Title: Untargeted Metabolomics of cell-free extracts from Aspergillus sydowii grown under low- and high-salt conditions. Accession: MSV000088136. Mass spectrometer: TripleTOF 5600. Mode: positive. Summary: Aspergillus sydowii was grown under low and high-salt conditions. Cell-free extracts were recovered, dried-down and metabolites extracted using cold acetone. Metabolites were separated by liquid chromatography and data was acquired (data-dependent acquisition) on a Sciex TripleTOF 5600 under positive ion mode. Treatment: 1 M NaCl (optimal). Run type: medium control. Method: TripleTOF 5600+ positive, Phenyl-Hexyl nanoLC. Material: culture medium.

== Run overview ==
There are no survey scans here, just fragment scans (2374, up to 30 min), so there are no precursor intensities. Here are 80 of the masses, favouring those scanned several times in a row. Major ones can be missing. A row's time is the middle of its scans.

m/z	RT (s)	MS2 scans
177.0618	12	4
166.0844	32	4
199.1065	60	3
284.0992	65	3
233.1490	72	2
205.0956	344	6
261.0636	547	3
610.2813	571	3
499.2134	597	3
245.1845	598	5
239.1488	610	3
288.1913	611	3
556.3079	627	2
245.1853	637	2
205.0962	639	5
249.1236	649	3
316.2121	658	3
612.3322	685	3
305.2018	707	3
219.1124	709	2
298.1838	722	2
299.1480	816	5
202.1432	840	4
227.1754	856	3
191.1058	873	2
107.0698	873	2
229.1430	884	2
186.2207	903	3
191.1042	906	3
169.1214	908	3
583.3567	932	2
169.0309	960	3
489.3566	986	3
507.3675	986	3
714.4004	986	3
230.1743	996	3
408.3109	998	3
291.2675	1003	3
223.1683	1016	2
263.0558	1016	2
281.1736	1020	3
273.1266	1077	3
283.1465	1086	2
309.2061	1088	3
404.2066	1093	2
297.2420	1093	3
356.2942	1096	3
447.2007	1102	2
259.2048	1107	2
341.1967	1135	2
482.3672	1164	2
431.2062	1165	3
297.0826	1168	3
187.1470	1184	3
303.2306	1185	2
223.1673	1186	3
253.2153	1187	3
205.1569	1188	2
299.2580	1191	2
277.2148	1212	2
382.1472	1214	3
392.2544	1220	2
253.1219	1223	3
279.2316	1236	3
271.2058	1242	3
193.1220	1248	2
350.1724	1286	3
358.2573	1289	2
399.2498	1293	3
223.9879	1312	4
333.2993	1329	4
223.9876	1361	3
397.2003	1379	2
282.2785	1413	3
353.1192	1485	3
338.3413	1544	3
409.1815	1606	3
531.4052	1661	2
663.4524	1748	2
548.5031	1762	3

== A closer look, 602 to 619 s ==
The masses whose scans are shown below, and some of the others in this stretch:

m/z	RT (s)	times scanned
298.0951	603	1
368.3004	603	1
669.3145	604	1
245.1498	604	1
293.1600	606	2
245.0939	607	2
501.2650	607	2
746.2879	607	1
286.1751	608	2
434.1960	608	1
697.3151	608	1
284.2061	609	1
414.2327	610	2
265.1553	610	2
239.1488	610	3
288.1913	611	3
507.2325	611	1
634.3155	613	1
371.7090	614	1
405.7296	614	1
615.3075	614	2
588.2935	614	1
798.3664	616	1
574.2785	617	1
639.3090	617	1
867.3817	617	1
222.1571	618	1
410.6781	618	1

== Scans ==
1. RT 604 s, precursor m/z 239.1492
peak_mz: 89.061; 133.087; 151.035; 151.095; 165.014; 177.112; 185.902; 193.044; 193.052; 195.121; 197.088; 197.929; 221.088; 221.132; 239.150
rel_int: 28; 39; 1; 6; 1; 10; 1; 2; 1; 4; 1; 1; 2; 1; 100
[M+H]+ of C10H22O6, probably pentaethylene glycol, OCCOCCOCCOCCOCCO. (p = 0.88). Class: Organooxygen compounds.
Peaks: 89.061 C4H9O2+ (*CCOCCO) | 133.087 C6H13O3+ (*CCOCCOCCO) | 151.095 C6H15O4+ (*OCCOCCOCCO) | 177.112 C8H17O4+ (*CCOCCOCCOCCO) | 195.121 C8H19O5+ (loss of C2H4O) | 239.150 precursor
Ranked candidates for C10H22O6 [M+H]+: pentaethylene glycol, OCCOCCOCCOCCOCCO, p=0.88 | not listed, p=0.12

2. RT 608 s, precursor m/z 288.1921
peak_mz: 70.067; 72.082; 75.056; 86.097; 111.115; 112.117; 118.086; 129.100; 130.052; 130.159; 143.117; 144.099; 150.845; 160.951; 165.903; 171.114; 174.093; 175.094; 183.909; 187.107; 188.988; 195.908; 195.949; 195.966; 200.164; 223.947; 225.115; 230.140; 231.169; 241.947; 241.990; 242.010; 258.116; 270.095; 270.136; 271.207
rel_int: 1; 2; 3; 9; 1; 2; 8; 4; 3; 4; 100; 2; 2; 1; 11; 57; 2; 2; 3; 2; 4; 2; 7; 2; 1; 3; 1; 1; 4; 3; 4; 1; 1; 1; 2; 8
Likely formula C13H25N3O4 ([M+H]+, ion C13H26N3O4+). (p = 0.91).
Peaks: 86.097 C5H12N+ | 118.086 C5H12NO2+ (loss of C8H14N2O2) | 130.159 C8H20N+ (loss of C5H6N2O4) | 143.117 C7H15N2O+ (loss of C6H11NO3) | 171.114 C8H15N2O2+ (loss of C5H11NO2)
Ranked candidates for C13H25N3O4 [M+H]+: Gly-Ile-Val, CCC(C)C(NC(=O)CN)C(=O)NC(C(=O)O)C(C)C, p=0.23 | Gly-Leu-Val, CC(C)CC(NC(=O)CN)C(=O)NC(C(=O)O)C(C)C, p=0.07 | not listed, p=0.70

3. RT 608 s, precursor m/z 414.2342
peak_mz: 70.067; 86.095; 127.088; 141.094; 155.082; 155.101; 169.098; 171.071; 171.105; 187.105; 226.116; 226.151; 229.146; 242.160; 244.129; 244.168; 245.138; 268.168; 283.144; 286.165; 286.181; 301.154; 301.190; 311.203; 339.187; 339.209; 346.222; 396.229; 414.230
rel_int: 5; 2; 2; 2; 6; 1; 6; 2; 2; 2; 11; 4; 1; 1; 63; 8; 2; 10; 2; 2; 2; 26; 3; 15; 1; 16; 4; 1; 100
Likely formula C18H31N5O6 ([M+H]+, ion C18H32N5O6+). A better scan would help confirm this. (p = 0.91).
Peaks: 70.067 C4H8N+ | 155.082 C7H11N2O2+ | 169.098 C8H13N2O2+ | 226.151 C6H20N5O4+ (loss of C12H12O2) | 244.129 C10H18N3O4+ (loss of C8H14N2O2)

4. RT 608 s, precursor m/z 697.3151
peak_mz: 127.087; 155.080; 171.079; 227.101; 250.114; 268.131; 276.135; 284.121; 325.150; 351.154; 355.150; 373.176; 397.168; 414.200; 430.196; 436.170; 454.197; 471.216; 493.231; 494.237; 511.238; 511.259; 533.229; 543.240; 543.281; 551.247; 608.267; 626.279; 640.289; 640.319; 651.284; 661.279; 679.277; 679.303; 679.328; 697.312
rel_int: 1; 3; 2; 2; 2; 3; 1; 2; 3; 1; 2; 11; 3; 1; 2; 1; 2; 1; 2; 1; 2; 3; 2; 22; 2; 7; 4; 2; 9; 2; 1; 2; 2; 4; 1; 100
Losses from the precursor: H2O to 679.303. Ranked ion formulas (unconfirmed): C33H49N2O14+ 0.21.

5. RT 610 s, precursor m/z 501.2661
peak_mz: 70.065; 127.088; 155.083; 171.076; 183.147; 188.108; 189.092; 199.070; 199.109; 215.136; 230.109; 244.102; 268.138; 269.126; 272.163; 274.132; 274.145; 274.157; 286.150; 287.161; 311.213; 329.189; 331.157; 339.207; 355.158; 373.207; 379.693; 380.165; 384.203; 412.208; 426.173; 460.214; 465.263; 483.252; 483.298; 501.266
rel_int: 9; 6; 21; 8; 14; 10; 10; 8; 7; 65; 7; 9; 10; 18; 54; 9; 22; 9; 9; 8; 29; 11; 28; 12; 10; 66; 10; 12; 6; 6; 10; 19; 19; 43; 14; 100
Low-mass fragments fit 127.088 C6H11N2O+, 70.065 C4H8N+. Ranked ion formulas (unconfirmed): C24H38N4NaO6+ 0.12.

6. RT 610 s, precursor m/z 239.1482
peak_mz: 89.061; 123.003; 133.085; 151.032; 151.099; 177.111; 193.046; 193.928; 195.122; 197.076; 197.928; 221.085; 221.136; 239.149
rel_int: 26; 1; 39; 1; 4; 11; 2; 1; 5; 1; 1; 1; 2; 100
[M+H]+ of C10H22O6, probably pentaethylene glycol, OCCOCCOCCOCCOCCO. (p = 0.88).
Peaks: 89.061 C4H9O2+ (*CCOCCO) | 133.085 C6H13O3+ (*CCOCCOCCO) | 177.111 C8H17O4+ (*CCOCCOCCOCCO) | 195.122 C8H19O5+ (loss of C2H4O) | 221.136 C10H21O5+ (loss of H2O) | 239.149 precursor
Ranked candidates for C10H22O6 [M+H]+: pentaethylene glycol, OCCOCCOCCOCCOCCO, p=0.88 | not listed, p=0.12

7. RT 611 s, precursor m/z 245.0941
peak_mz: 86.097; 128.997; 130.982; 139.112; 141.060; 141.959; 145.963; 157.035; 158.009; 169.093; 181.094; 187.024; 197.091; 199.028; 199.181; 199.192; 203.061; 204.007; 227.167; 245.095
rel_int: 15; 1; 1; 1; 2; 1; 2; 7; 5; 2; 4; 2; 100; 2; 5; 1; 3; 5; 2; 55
Likely formula C10H16N2O3S ([M+H]+, ion C10H17N2O3S+). A better scan would help confirm this. (p = 0.90).
Peaks: 86.097 C5H12N+ (loss of C5H5NO3S) | 197.091 C9H13N2O3+ (loss of CH4S) | 245.095 precursor
Ranked candidates for C10H16N2O3S [M+H]+: CSCCC1NC(=O)C2CC(O)CN2C1=O, p=0.39 | CSCCC1N=C(O)C2CCC(O)N2C1=O (in silico), p=0.06 | CSCCC1NC(=O)C2C(O)CCN2C1=O (in silico), p=0.03 | not listed, p=0.52

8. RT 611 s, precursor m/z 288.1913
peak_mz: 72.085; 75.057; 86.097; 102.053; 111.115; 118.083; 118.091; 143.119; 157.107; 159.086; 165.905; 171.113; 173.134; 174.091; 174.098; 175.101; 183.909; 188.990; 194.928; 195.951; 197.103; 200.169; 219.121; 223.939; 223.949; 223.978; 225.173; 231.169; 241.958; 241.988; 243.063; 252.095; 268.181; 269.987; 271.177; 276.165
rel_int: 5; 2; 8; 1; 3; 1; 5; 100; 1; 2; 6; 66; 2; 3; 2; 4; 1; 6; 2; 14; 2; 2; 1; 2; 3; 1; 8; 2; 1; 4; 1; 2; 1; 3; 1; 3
Tentative composition C13H26N3O4+. (p = 0.63).
Peaks: 86.097 C5H12N+ | 143.119 C7H15N2O+ (loss of C6H11NO3) | 171.113 C8H15N2O2+ (loss of C5H11NO2)
Ranked candidates for C13H25N3O4 [M+H]+: Gly-Ile-Val, CCC(C)C(NC(=O)CN)C(=O)NC(C(=O)O)C(C)C, p=0.20 | Gly-Leu-Val, CC(C)CC(NC(=O)CN)C(=O)NC(C(=O)O)C(C)C, p=0.13 | Ala-Val-Val, CC(N)C(=O)NC(C(=O)NC(C(=O)O)C(C)C)C(C)C, p=0.03 | not listed, p=0.64

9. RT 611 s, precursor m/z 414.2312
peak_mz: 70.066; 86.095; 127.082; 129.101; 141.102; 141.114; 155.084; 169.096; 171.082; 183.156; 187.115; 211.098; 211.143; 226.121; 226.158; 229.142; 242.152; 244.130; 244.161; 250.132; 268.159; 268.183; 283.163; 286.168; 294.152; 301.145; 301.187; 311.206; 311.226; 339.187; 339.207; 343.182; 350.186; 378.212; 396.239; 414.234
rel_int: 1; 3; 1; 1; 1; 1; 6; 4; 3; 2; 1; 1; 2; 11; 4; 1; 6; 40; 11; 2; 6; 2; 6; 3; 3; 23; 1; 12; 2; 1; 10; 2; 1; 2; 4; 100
Likely formula C18H31N5O6 ([M+H]+, ion C18H32N5O6+). A better scan would help confirm this. (p = 0.87).
Peaks: 86.095 C5H12N+ | 169.096 C8H13N2O2+ | 171.082 C12H11O+ | 226.158 C16H20N+ | 244.130 C10H18N3O4+ (loss of C8H14N2O2) | 311.206 C15H27N4O3+ (loss of C3H5NO3) | 339.207 C16H27N4O4+ (loss of C2H5NO2) | 378.212 C18H28N5O4+ (loss of 2 H2O) | 414.234 precursor

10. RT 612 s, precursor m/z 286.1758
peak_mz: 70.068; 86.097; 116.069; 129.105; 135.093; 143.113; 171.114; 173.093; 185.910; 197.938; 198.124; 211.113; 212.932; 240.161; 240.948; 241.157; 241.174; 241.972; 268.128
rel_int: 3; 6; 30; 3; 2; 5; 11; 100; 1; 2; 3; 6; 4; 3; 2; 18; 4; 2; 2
Likely formula C13H23N3O4 ([M+H]+, ion C13H24N3O4+). (p = 0.98).
Peaks: 86.097 C5H12N+ | 171.114 C8H15N2O2+ (loss of C5H9NO2) | 173.093 C7H13N2O3+ (loss of C6H11NO) | 241.157 C12H21N2O3+ (loss of CH3NO)
Ranked candidates for C13H23N3O4 [M+H]+: Ile-Gly-Pro, CCC(C)C(N)C(=O)NCC(=O)N1CCCC1C(=O)O, p=0.10 | CC(C)CC(N)C(=O)NCC(=O)N1CCCC1C(=O)O, p=0.06 | not listed, p=0.84

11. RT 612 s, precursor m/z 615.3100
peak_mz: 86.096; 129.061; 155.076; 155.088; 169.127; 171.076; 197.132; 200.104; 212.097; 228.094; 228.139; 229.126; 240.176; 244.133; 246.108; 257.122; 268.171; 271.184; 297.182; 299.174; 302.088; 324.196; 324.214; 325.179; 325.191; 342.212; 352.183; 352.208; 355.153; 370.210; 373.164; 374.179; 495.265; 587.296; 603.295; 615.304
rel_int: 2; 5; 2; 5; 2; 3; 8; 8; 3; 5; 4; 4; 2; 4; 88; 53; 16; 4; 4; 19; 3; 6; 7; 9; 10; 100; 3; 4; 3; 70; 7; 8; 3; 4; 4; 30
Tentative composition C25H43N8O10+. (p = 0.65).
Peaks: 197.132 C15H17+ | 615.304 precursor

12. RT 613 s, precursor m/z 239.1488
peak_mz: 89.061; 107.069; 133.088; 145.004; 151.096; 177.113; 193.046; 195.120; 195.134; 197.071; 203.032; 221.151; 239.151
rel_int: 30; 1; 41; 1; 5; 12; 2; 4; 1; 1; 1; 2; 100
[M+H]+ of C10H22O6, probably pentaethylene glycol, OCCOCCOCCOCCOCCO. (p = 0.89).
Peaks: 89.061 C4H9O2+ (*CCOCCO) | 133.088 C6H13O3+ (*CCOCCOCCO) | 151.096 C6H15O4+ (*OCCOCCOCCO) | 177.113 C8H17O4+ (*CCOCCOCCOCCO) | 239.151 precursor
Ranked candidates for C10H22O6 [M+H]+: pentaethylene glycol, OCCOCCOCCOCCOCCO, p=0.89 | not listed, p=0.11

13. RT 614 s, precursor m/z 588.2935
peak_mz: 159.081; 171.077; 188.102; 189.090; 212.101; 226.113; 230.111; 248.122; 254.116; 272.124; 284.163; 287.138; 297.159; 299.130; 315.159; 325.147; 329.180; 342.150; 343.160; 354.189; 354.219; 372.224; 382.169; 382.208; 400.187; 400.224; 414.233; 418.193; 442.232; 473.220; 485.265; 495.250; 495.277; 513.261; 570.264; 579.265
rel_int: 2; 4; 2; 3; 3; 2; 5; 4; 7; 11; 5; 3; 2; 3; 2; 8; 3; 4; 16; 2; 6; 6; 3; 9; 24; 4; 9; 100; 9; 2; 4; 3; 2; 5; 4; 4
Ranked ion formulas (unconfirmed): C28H47NO10P+ 0.09.

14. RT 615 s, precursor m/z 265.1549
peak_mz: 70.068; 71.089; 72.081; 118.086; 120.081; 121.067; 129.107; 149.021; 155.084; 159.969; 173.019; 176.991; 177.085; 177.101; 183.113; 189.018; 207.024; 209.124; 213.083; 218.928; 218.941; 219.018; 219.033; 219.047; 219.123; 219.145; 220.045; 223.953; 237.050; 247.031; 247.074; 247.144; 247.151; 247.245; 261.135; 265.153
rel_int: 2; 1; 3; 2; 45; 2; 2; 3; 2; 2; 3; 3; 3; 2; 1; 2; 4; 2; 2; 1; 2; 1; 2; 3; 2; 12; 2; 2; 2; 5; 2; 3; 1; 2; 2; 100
Likely formula C14H20N2O3 ([M+H]+, ion C14H21N2O3+). (p = 0.93). Class: Carboxylic acids and derivatives.
Peaks: 72.081 C4H10N+ (loss of C10H11NO3) | 120.081 C8H10N+ (loss of C6H11NO3) | 177.101 C10H13N2O+ (loss of C4H8O2) | 247.144 C14H19N2O2+ (loss of H2O) | 265.153 precursor
Ranked candidates for C14H20N2O3 [M+H]+: Phenylalanylvaline, CC(C)C(NC(=O)C(N)Cc1ccccc1)C(=O)O, p=0.20 | not listed, p=0.80

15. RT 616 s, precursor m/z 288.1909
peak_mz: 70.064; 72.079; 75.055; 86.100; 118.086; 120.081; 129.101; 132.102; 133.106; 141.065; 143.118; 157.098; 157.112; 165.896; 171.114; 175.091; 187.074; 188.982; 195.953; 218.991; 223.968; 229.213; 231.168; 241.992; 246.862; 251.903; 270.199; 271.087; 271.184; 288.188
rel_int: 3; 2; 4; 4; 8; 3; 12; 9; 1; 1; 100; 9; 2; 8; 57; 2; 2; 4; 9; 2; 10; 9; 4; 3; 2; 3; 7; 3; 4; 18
Likely formula C13H25N3O4 ([M+H]+, ion C13H26N3O4+). (p = 0.92).
Peaks: 75.055 C2H7N2O+ | 118.086 C5H12NO2+ (loss of C8H14N2O2) | 129.101 C6H13N2O+ (loss of C7H13NO3) | 132.102 C6H14NO2+ (loss of C7H12N2O2) | 143.118 C7H15N2O+ (loss of C6H11NO3) | 157.098 C7H13N2O2+ (loss of C6H13NO2) | 171.114 C8H15N2O2+ (loss of C5H11NO2)
Ranked candidates for C13H25N3O4 [M+H]+: Gly-Ile-Val, CCC(C)C(NC(=O)CN)C(=O)NC(C(=O)O)C(C)C, p=0.17 | Gly-Leu-Val, CC(C)CC(NC(=O)CN)C(=O)NC(C(=O)O)C(C)C, p=0.09 | Gly-Val-Ile, CCC(C)C(NC(=O)C(NC(=O)CN)C(C)C)C(=O)O, p=0.03 | not listed, p=0.71

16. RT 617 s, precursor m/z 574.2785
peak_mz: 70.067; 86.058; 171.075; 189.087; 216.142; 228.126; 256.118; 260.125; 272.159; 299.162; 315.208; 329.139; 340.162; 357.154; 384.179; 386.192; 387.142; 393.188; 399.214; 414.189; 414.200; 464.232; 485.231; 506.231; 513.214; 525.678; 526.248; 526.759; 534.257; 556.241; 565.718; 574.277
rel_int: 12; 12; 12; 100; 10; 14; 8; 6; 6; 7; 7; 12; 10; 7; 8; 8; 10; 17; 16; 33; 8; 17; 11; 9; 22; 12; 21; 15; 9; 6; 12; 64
Low-mass fragments fit 86.058 C4H8NO+, 70.067 C4H8N+.

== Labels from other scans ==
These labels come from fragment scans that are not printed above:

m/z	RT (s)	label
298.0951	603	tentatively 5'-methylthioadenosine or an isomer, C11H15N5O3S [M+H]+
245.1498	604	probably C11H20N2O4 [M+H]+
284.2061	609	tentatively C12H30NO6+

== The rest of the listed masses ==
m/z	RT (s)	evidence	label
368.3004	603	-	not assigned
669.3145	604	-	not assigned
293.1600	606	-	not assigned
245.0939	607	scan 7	probably C10H16N2O3S [M+H]+
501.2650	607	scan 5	not assigned
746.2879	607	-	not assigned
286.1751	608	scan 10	probably C13H23N3O4 [M+H]+
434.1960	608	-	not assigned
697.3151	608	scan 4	not assigned
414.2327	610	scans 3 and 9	probably C18H31N5O6 [M+H]+
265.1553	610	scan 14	probably C14H20N2O3 [M+H]+
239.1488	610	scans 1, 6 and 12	likely pentaethylene glycol, C10H22O6 [M+H]+, usually a lab contaminant
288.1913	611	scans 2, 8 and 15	probably C13H25N3O4 [M+H]+
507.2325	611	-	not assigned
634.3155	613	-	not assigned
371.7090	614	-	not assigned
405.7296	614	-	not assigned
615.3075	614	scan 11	tentatively C25H43N8O10+
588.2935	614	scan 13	not assigned
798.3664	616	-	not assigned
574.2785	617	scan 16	not assigned
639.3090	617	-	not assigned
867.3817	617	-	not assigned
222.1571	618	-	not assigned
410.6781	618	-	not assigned